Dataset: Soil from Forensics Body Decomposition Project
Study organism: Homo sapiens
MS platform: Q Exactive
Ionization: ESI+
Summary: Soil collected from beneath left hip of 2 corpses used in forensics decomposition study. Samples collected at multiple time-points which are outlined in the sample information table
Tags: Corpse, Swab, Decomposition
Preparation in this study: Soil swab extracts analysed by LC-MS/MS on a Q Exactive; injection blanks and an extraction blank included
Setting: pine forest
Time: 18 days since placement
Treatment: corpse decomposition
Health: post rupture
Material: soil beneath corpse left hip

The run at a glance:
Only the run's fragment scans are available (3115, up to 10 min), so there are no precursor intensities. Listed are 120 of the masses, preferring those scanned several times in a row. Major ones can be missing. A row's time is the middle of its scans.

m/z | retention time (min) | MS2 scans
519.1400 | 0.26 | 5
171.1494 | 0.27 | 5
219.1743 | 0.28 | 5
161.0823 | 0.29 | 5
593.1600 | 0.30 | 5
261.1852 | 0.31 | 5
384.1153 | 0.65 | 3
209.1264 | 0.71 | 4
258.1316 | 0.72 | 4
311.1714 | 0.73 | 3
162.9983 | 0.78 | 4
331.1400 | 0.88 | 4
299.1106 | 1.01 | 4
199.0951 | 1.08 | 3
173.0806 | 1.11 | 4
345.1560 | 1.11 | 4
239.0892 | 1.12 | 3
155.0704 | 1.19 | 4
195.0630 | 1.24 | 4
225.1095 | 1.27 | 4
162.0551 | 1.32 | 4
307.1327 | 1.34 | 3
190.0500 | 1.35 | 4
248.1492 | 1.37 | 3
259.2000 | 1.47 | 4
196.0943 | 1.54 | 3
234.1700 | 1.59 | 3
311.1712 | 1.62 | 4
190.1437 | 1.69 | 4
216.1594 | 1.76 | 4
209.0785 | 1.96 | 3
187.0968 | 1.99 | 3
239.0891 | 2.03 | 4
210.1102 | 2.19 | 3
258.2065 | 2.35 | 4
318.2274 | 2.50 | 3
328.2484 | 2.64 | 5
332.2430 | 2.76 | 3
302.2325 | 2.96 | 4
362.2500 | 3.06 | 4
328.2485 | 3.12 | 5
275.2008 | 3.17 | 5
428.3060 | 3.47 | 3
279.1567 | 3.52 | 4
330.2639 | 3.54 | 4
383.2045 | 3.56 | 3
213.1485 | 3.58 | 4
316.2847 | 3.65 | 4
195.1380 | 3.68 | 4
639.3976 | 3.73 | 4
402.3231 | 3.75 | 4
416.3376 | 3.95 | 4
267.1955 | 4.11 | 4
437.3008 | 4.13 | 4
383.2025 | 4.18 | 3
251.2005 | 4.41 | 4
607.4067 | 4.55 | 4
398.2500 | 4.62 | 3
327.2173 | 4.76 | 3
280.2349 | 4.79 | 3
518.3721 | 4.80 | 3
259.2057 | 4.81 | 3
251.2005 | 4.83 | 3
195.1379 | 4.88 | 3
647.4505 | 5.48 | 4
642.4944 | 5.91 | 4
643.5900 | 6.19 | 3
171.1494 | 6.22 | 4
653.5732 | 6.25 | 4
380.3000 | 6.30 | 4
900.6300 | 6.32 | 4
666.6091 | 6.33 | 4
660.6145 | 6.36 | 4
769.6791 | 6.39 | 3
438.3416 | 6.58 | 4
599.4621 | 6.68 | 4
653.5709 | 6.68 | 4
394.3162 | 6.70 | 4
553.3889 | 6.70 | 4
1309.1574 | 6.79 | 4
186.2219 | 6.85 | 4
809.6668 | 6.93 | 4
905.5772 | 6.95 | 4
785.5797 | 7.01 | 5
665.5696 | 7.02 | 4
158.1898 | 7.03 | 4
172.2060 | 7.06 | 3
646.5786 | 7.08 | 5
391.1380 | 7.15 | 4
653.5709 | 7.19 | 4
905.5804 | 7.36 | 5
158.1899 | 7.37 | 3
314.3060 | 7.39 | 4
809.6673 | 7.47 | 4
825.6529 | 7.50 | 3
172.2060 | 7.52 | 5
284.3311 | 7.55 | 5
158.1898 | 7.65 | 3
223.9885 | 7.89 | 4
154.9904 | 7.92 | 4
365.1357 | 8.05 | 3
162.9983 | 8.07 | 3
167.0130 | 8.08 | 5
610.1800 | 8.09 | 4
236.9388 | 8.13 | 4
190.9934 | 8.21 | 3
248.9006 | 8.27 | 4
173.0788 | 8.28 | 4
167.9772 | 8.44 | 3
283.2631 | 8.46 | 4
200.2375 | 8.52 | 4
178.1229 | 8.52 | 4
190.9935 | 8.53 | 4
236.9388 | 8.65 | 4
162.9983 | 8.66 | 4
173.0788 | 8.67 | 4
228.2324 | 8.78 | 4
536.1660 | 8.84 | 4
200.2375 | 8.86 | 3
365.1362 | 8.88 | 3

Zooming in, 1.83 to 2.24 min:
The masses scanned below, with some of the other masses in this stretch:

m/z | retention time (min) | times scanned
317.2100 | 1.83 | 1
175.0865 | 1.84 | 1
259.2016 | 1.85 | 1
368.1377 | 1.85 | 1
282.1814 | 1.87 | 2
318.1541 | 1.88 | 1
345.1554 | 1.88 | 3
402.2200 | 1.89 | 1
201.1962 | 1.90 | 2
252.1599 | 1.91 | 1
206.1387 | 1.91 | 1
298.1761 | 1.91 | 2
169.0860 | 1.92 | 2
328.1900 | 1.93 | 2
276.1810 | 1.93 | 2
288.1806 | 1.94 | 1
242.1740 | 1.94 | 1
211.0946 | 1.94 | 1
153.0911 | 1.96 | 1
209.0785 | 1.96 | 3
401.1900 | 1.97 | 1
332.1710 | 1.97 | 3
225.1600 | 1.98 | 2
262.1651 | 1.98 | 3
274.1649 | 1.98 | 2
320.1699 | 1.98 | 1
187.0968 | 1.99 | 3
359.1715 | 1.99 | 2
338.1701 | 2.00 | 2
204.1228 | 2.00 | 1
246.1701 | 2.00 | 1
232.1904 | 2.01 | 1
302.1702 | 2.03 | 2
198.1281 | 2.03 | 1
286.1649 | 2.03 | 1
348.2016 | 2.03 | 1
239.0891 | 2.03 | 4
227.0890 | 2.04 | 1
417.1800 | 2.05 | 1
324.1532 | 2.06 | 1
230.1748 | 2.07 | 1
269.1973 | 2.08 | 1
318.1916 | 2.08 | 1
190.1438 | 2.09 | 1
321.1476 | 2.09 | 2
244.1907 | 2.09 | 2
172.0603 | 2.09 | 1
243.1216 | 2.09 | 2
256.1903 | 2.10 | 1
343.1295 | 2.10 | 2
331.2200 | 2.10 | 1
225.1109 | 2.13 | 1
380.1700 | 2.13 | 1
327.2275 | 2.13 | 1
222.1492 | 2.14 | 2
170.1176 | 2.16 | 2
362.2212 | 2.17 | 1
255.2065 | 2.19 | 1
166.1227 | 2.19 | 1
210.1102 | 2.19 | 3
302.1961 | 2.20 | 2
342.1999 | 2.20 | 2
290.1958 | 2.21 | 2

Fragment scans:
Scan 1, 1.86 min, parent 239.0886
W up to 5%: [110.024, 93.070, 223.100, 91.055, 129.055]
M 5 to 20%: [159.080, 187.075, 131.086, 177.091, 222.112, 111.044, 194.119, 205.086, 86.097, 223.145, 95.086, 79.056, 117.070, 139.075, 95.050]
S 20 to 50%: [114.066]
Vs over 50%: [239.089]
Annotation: By mass alone: 129.055 C6H9O3+, 114.066 C4H8N3O+, 111.044 C6H7O2+, 95.086 C7H11+, 95.050 C6H7O+, 93.070 C7H9+. No formula scored well. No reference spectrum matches.

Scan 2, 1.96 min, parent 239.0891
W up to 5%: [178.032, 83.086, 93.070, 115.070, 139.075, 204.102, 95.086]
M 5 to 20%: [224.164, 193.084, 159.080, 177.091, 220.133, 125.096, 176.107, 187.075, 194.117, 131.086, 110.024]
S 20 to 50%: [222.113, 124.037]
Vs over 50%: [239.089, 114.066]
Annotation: Tentative composition C10H16NaO5+. This ion alone may not settle the call.

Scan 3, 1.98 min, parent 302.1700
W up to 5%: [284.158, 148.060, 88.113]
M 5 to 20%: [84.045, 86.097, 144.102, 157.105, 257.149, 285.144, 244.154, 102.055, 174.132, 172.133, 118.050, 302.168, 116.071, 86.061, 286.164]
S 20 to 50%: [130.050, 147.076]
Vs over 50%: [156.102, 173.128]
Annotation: Precursor loses CH3NO to 257.149, C5H7NO3 to 173.128. By mass alone: 147.076 C5H11N2O3+, 144.102 C7H14NO2+, 130.050 C5H8NO3+, 118.050 C4H8NO3+, 116.071 C5H10NO2+, 102.055 C4H8NO2+, 86.097 C5H12N+, 86.061 C4H8NO+, 84.045 C4H6NO+. Commonly read as 86.097 (leucine or isoleucine immonium), 84.045 (glutamate or glutamine fragment), though other structures fit. No formula scored well. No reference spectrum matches.

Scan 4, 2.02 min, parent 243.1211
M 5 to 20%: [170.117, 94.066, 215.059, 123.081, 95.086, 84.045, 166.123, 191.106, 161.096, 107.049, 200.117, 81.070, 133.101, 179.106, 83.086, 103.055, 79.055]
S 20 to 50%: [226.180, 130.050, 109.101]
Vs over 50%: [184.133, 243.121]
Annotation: Precursor loses CH2O2 + H2O to 179.106. By mass alone: 123.081 C8H11O+, 109.101 C8H13+, 107.049 C7H7O+, 103.055 C8H7+, 95.086 C7H11+, 94.066 C6H8N+, 84.045 C4H6NO+, 83.086 C6H11+, 81.070 C6H9+, 79.055 C6H7+. No formula scored well. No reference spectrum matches.

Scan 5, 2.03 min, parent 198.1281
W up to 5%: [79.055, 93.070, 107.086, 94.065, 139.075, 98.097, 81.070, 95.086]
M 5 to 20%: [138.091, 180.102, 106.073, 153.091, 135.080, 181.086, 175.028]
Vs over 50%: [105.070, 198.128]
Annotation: Ion C14H16N+, likely [M]+ of C14H16N; structure open.
Chance of each structure for C14H16N [M]+:
  4-methyl-1-[(3-methylphenyl)methyl]pyridin-1-ium, Cc1cc[n+](Cc2cccc(C)c2)cc1 (7%)
  3-methyl-1-[(3-methylphenyl)methyl]pyridin-1-ium, Cc1cccc(C[n+]2cccc(C)c2)c1 (5%)
  something else (88%)
Peaks:
  m/z 105.070 C8H9+ loss of C6H7N
  m/z 198.128 precursor

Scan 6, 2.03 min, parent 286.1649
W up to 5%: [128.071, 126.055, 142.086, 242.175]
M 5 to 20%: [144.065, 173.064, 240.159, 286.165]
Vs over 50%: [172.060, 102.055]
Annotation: The ion is C14H24NO5+. Class: Carboxylic acids and derivatives.
Peaks:
  m/z 102.055 C4H8NO2+
  m/z 128.071 C6H10NO2+
  m/z 144.065 C6H10NO3+
  m/z 172.060 C7H10NO4+
  m/z 240.159 C13H22NO3+ loss of CH2O2
  m/z 286.165 precursor

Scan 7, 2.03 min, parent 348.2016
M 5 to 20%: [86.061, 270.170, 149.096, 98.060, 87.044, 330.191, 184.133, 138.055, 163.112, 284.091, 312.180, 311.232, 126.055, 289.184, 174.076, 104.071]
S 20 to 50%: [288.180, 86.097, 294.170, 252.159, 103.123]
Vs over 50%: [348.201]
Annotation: Tentative composition C16H30NO7+.
Peaks:
  m/z 86.061 C4H8NO+
  m/z 86.097 C5H12N+
  m/z 87.044 C4H7O2+
  m/z 98.060 C5H8NO+
  m/z 104.071 C4H10NO2+
  m/z 126.055 C6H8NO2+
  m/z 138.055 C7H8NO2+
  m/z 149.096 C10H13O+
  m/z 163.112 C11H15O+
  m/z 174.076 C7H12NO4+
  m/z 184.133 C10H18NO2+
  m/z 252.159 C14H22NO3+
  m/z 270.170 C14H24NO4+ loss of C2H6O3
  m/z 288.180 C14H26NO5+ loss of C2H4O2
  m/z 294.170 C16H24NO4+ loss of 3 H2O
  m/z 312.180 C16H26NO5+ loss of 2 H2O
  m/z 330.191 C16H28NO6+ loss of H2O
  m/z 348.201 precursor

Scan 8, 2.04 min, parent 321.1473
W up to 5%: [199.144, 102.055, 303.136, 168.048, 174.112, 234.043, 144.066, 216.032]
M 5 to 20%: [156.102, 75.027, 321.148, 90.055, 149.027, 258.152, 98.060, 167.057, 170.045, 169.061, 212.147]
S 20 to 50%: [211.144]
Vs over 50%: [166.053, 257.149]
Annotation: Candidate ion formulas, none certain: C13H25N2O5S+, score 0.79. If right, neutral C13H24N2O5S, [M+H]+. Under C13H25N2O5S+: fragments: 257.149 C12H21N2O4+, 211.144 C11H19N2O2+, 199.144 C10H19N2O2+, 170.045 C7H8NO4+, 169.061 C7H9N2O3+, 166.053 C5H12NO3S+, 156.102 C8H14NO2+, 149.027 C5H9O3S+, 98.060 C5H8NO+, 90.055 C3H8NO2+, 75.027 C3H7S+. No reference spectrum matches.

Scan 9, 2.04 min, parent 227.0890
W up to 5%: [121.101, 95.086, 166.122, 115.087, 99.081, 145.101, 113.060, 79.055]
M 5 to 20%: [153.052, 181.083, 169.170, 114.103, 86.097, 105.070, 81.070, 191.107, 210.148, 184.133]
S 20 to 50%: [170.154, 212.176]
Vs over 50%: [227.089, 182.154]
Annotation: Precursor loses CH2O2 to 181.083. By mass alone: 115.087 C5H11N2O+, 114.103 C5H12N3+, 113.060 C6H9O2+, 99.081 C6H11O+, 95.086 C7H11+, 81.070 C6H9+. No formula scored well. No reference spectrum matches.

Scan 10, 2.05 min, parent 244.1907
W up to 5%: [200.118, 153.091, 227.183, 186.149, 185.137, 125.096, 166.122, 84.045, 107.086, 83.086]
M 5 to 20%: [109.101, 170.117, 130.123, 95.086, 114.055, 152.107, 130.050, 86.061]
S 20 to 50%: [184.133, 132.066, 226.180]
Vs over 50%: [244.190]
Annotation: Ion C13H26NO3+, likely [M+H]+ of C13H25NO3; structure open.
Chance of each structure for C13H25NO3 [M+H]+:
  CCCCCC(CC)N1CC(O)CC1C(=O)O (23%)
  something else (77%)
Peaks:
  m/z 83.086 C6H11+
  m/z 84.045 C4H6NO+
  m/z 86.061 C4H8NO+
  m/z 95.086 C7H11+
  m/z 107.086 C8H11+
  m/z 109.101 C8H13+
  m/z 114.055 C5H8NO2+
  m/z 130.050 C5H8NO3+
  m/z 130.123 C7H16NO+
  m/z 132.066 C5H10NO3+
  m/z 166.122 C10H16NO+
  m/z 170.117 C9H16NO2+ loss of C4H10O
  m/z 184.133 C10H18NO2+ loss of C3H8O
  m/z 186.149 C10H20NO2+ loss of C3H6O
  m/z 226.180 C13H24NO2+ loss of H2O
  m/z 244.190 precursor

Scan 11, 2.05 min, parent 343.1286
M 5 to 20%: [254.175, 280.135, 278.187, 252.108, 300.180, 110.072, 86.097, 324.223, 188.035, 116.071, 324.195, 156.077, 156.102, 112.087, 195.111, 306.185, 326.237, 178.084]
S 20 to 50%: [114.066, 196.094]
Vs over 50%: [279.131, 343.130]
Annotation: By mass alone: 156.102 C8H14NO2+, 156.077 C6H10N3O2+, 116.071 C5H10NO2+, 114.066 C4H8N3O+, 112.087 C5H10N3+, 110.072 C5H8N3+, 86.097 C5H12N+. No formula scored well. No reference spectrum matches.

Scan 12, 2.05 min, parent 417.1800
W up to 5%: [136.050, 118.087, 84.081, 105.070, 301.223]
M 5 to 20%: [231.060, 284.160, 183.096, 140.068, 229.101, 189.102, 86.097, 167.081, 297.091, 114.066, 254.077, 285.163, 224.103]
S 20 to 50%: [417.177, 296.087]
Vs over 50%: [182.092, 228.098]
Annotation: By mass alone: 114.066 C4H8N3O+, 86.097 C5H12N+. Candidate ion formulas, none certain: C17H29N4O6S+, score 0.11. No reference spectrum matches.

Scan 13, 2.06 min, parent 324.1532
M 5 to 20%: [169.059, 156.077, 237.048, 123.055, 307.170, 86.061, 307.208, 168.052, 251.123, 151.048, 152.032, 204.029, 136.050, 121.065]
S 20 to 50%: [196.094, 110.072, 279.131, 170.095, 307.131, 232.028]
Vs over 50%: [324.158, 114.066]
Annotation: Precursor loses CH3NO to 279.131. By mass alone: 156.077 C6H10N3O2+, 136.050 C6H6N3O+, 121.065 C8H9O+, 114.066 C4H8N3O+, 110.072 C5H8N3+, 86.061 C4H8NO+. Commonly read as 110.072 (histidine immonium), though other structures fit. Candidate ion formulas, none certain: C13H23N3NaO5+, score 0.10. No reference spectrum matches.

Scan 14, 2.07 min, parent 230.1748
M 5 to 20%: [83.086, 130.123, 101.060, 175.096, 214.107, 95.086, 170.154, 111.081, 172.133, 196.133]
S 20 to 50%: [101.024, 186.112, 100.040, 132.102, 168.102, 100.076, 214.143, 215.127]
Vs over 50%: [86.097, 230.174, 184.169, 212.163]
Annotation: Ion C12H24NO3+, likely [M+H]+ of C12H23NO3; structure open. Class: Carboxylic acids and derivatives.
Peaks:
  m/z 83.086 C6H11+
  m/z 86.097 C5H12N+
  m/z 95.086 C7H11+
  m/z 100.040 C4H6NO2+
  m/z 100.076 C5H10NO+
  m/z 101.024 C4H5O3+
  m/z 101.060 C5H9O2+
  m/z 111.081 C7H11O+
  m/z 130.123 C7H16NO+
  m/z 132.102 C6H14NO2+ loss of C6H10O
  m/z 168.102 C9H14NO2+
  m/z 170.154 C10H20NO+ loss of C2H4O2
  m/z 172.133 C9H18NO2+ loss of C3H6O
  m/z 184.169 C11H22NO+ loss of CH2O2
  m/z 186.112 C9H16NO3+ loss of C3H8
  m/z 196.133 C11H18NO2+
  m/z 214.143 C11H20NO3+ loss of CH4
  m/z 230.174 precursor

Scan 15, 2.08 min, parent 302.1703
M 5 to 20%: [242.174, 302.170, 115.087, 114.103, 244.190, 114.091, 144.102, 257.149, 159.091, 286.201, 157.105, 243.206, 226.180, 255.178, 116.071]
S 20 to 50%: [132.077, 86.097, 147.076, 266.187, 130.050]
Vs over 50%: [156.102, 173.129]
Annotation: Tentative composition C13H24N3O5+. Class: Carboxylic acids and derivatives.
Peaks:
  m/z 86.097 C5H12N+
  m/z 114.091 C6H12NO+
  m/z 114.103 C5H12N3+
  m/z 115.087 C5H11N2O+
  m/z 116.071 C5H10NO2+
  m/z 130.050 C5H8NO3+
  m/z 132.077 C4H10N3O2+
  m/z 144.102 C7H14NO2+
  m/z 147.076 C5H11N2O3+
  m/z 156.102 C8H14NO2+
  m/z 159.091 C10H11N2+
  m/z 173.129 C8H17N2O2+
  m/z 257.149 C12H21N2O4+ loss of CH3NO
  m/z 302.170 precursor

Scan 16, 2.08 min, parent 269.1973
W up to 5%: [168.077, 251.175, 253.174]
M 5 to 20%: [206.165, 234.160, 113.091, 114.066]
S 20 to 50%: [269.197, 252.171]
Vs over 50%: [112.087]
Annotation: Tentative composition C13H25N4O2+.
Peaks:
  m/z 112.087 C5H10N3+
  m/z 114.066 C4H8N3O+
  m/z 206.165 C12H20N3+ loss of CH5NO2
  m/z 234.160 C13H20N3O+ loss of H2O + NH3
  m/z 252.171 C13H22N3O2+ loss of NH3
  m/z 269.197 precursor

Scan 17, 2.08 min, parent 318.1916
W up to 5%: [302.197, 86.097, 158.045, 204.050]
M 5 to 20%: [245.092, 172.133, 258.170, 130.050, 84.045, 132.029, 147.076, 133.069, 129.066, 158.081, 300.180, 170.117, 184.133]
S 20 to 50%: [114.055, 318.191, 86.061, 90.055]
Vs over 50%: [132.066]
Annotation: Ion C15H28NO6+, likely [M+H]+ of C15H27NO6; structure open.
Peaks:
  m/z 84.045 C4H6NO+
  m/z 86.061 C4H8NO+
  m/z 86.097 C5H12N+
  m/z 90.055 C3H8NO2+
  m/z 114.055 C5H8NO2+
  m/z 130.050 C5H8NO3+
  m/z 132.029 C4H6NO4+
  m/z 132.066 C5H10NO3+
  m/z 158.045 C6H8NO4+
  m/z 158.081 C7H12NO3+
  m/z 170.117 C9H16NO2+
  m/z 172.133 C9H18NO2+
  m/z 184.133 C10H18NO2+
  m/z 204.050 C7H10NO6+
  m/z 258.170 C13H24NO4+ loss of C2H4O2
  m/z 318.191 precursor

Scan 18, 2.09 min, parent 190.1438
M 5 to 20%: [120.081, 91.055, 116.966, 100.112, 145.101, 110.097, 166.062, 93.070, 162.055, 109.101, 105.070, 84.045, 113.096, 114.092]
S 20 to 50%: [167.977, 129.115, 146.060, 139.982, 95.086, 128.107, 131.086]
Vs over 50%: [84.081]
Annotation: The ion is C9H20NO3+.
Peaks:
  m/z 84.045 C4H6NO+
  m/z 84.081 C5H10N+
  m/z 91.055 C7H7+
  m/z 93.070 C7H9+
  m/z 95.086 C7H11+
  m/z 100.112 C6H14N+ loss of C3H6O3
  m/z 105.070 C8H9+
  m/z 109.101 C8H13+
  m/z 110.097 C7H12N+
  m/z 113.096 C7H13O+ loss of C2H7NO2
  m/z 114.092 C6H12NO+ loss of C3H8O2
  m/z 120.081 C8H10N+
  m/z 128.107 C7H14NO+ loss of C2H6O2

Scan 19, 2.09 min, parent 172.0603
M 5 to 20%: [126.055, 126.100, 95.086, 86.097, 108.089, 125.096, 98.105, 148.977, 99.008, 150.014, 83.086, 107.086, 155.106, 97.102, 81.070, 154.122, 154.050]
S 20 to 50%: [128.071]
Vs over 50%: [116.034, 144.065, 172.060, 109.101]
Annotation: Ion C7H10NO4+, likely [M+H]+ of C7H9NO4; structure open.
Peaks:
  m/z 81.070 C6H9+ loss of CHNO4
  m/z 99.008 C4H3O3+ loss of C3H7NO
  m/z 116.034 C4H6NO3+ loss of C3H4O
  m/z 126.055 C6H8NO2+ loss of CH2O2
  m/z 128.071 C6H10NO2+ loss of CO2
  m/z 144.065 C6H10NO3+ loss of CO
  m/z 154.050 C7H8NO3+ loss of H2O
  m/z 172.060 precursor

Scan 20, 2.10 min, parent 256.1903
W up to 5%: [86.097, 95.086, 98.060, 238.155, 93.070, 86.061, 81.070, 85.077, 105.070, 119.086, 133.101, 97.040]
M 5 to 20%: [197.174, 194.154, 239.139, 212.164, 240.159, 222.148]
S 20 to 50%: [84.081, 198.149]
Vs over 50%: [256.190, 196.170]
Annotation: The ion is C14H26NO3+.
Peaks:
  m/z 81.070 C6H9+
  m/z 84.081 C5H10N+
  m/z 86.061 C4H8NO+
  m/z 86.097 C5H12N+
  m/z 93.070 C7H9+
  m/z 95.086 C7H11+
  m/z 98.060 C5H8NO+
  m/z 105.070 C8H9+
  m/z 119.086 C9H11+
  m/z 194.154 C12H20NO+ loss of C2H6O2
  m/z 196.170 C12H22NO+ loss of C2H4O2
  m/z 198.149 C11H20NO2+ loss of C3H6O
  m/z 212.164 C12H22NO2+ loss of C2H4O
  m/z 222.148 C13H20NO2+
  m/z 240.159 C13H22NO3+ loss of CH4
  m/z 256.190 precursor

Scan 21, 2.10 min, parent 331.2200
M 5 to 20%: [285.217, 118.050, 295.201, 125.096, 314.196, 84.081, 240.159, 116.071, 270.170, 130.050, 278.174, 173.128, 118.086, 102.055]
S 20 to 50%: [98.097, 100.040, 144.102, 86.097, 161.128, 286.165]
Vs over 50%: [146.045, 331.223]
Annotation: By mass alone: 130.050 C5H8NO3+, 118.086 C5H12NO2+, 118.050 C4H8NO3+, 116.071 C5H10NO2+, 102.055 C4H8NO2+, 100.040 C4H6NO2+, 98.097 C6H12N+, 86.097 C5H12N+, 84.081 C5H10N+. Commonly read as 86.097 (leucine or isoleucine immonium), though other structures fit. No formula scored well. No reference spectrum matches.

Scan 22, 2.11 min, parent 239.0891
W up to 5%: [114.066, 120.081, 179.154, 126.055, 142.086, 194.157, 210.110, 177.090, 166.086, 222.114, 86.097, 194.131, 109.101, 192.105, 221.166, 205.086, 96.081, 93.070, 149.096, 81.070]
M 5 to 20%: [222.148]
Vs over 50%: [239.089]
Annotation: By mass alone: 120.081 C8H10N+, 114.066 C4H8N3O+, 109.101 C8H13+, 96.081 C6H10N+, 93.070 C7H9+, 86.097 C5H12N+, 81.070 C6H9+. Commonly read as 120.081 (phenylalanine immonium), 86.097 (leucine or isoleucine immonium), though other structures fit. No formula scored well. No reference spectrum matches.

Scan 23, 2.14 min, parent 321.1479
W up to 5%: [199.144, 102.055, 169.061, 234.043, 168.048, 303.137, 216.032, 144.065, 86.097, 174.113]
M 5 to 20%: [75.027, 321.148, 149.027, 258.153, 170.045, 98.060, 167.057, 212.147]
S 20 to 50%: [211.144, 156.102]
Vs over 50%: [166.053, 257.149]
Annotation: Candidate ion formulas, none certain: C13H25N2O5S+, score 0.86. If right, neutral C13H24N2O5S, [M+H]+. Under C13H25N2O5S+: assigned product ions: 257.149 C12H21N2O4+, 211.144 C11H19N2O2+, 199.144 C10H19N2O2+, 170.045 C7H8NO4+, 166.053 C5H12NO3S+, 156.102 C8H14NO2+, 149.027 C5H9O3S+, 102.055 C4H8NO2+, 98.060 C5H8NO+, 75.027 C3H7S+. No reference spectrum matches.

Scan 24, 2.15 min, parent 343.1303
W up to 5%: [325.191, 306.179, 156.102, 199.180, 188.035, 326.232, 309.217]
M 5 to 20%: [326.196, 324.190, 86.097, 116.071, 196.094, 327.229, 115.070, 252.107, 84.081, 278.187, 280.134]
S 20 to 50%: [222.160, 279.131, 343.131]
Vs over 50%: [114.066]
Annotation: By mass alone: 116.071 C5H10NO2+, 114.066 C4H8N3O+, 86.097 C5H12N+, 84.081 C5H10N+. No formula scored well. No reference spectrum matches.

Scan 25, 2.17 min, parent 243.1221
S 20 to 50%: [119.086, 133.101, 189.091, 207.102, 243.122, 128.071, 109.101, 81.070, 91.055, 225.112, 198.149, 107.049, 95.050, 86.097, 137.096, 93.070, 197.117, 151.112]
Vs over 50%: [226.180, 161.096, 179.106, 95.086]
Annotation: Precursor loses 2 H2O to 207.102, 3 H2O to 189.091, CH2O2 + H2O to 179.106, C6H10O5 to 81.070. By mass alone: 119.086 C9H11+, 109.101 C8H13+, 107.049 C7H7O+, 95.086 C7H11+, 95.050 C6H7O+, 93.070 C7H9+, 91.055 C7H7+, 86.097 C5H12N+, 81.070 C6H9+. Commonly read as 91.055 (benzyl or tropylium), 86.097 (leucine or isoleucine immonium), though other structures fit. No formula scored well. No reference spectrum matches.

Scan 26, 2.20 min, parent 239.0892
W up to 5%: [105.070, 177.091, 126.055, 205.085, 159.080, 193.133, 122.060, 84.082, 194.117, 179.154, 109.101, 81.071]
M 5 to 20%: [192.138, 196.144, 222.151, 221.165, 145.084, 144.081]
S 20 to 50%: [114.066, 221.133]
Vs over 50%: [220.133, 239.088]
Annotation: By mass alone: 144.081 C10H10N+, 114.066 C4H8N3O+. No formula scored well. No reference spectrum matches.

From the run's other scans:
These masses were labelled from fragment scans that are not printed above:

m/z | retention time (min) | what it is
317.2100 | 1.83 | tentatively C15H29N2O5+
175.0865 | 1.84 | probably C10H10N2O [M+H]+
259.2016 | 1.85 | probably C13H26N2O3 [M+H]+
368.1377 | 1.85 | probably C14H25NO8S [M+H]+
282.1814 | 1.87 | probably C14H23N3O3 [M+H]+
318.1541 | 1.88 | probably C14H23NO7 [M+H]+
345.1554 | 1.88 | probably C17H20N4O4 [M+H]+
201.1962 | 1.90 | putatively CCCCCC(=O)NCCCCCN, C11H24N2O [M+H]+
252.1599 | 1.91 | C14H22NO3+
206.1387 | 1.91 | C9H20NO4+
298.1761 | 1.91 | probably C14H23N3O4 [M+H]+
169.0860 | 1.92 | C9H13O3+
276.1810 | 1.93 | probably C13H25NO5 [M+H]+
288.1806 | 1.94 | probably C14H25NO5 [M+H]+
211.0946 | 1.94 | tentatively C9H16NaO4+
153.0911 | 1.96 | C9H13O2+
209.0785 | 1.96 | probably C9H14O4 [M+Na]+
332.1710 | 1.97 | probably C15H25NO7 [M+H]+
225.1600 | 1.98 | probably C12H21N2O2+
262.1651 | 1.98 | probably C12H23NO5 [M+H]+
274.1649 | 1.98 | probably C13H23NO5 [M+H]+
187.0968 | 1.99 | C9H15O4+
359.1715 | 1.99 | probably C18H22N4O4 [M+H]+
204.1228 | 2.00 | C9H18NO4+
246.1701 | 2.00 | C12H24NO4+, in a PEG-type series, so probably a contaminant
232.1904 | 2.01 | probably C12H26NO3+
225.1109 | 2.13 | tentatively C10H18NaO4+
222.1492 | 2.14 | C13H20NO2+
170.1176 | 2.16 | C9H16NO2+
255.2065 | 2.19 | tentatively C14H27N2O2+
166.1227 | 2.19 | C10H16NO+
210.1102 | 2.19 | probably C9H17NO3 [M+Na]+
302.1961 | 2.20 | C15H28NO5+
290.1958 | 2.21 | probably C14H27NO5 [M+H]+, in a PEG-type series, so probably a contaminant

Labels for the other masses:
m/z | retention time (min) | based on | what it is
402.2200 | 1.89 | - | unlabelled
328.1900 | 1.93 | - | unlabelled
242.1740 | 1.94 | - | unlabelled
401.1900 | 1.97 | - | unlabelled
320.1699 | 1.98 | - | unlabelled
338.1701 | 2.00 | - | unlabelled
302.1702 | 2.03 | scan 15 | tentatively C13H24N3O5+
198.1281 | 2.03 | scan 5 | probably C14H16N [M]+
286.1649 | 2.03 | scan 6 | C14H24NO5+
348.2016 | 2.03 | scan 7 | tentatively C16H30NO7+
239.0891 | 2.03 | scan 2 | tentatively C10H16NaO5+
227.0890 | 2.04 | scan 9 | unlabelled
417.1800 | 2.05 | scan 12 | unlabelled
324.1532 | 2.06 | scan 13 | unlabelled
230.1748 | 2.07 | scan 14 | probably C12H23NO3 [M+H]+
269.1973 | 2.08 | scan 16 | tentatively C13H25N4O2+
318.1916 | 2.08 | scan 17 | probably C15H27NO6 [M+H]+
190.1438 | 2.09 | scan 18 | C9H20NO3+
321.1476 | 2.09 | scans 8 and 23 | unlabelled
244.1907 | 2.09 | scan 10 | probably C13H25NO3 [M+H]+
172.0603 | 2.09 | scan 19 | probably C7H9NO4 [M+H]+
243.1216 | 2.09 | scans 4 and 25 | unlabelled
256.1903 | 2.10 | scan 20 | C14H26NO3+
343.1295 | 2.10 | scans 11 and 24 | unlabelled
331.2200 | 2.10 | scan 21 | unlabelled
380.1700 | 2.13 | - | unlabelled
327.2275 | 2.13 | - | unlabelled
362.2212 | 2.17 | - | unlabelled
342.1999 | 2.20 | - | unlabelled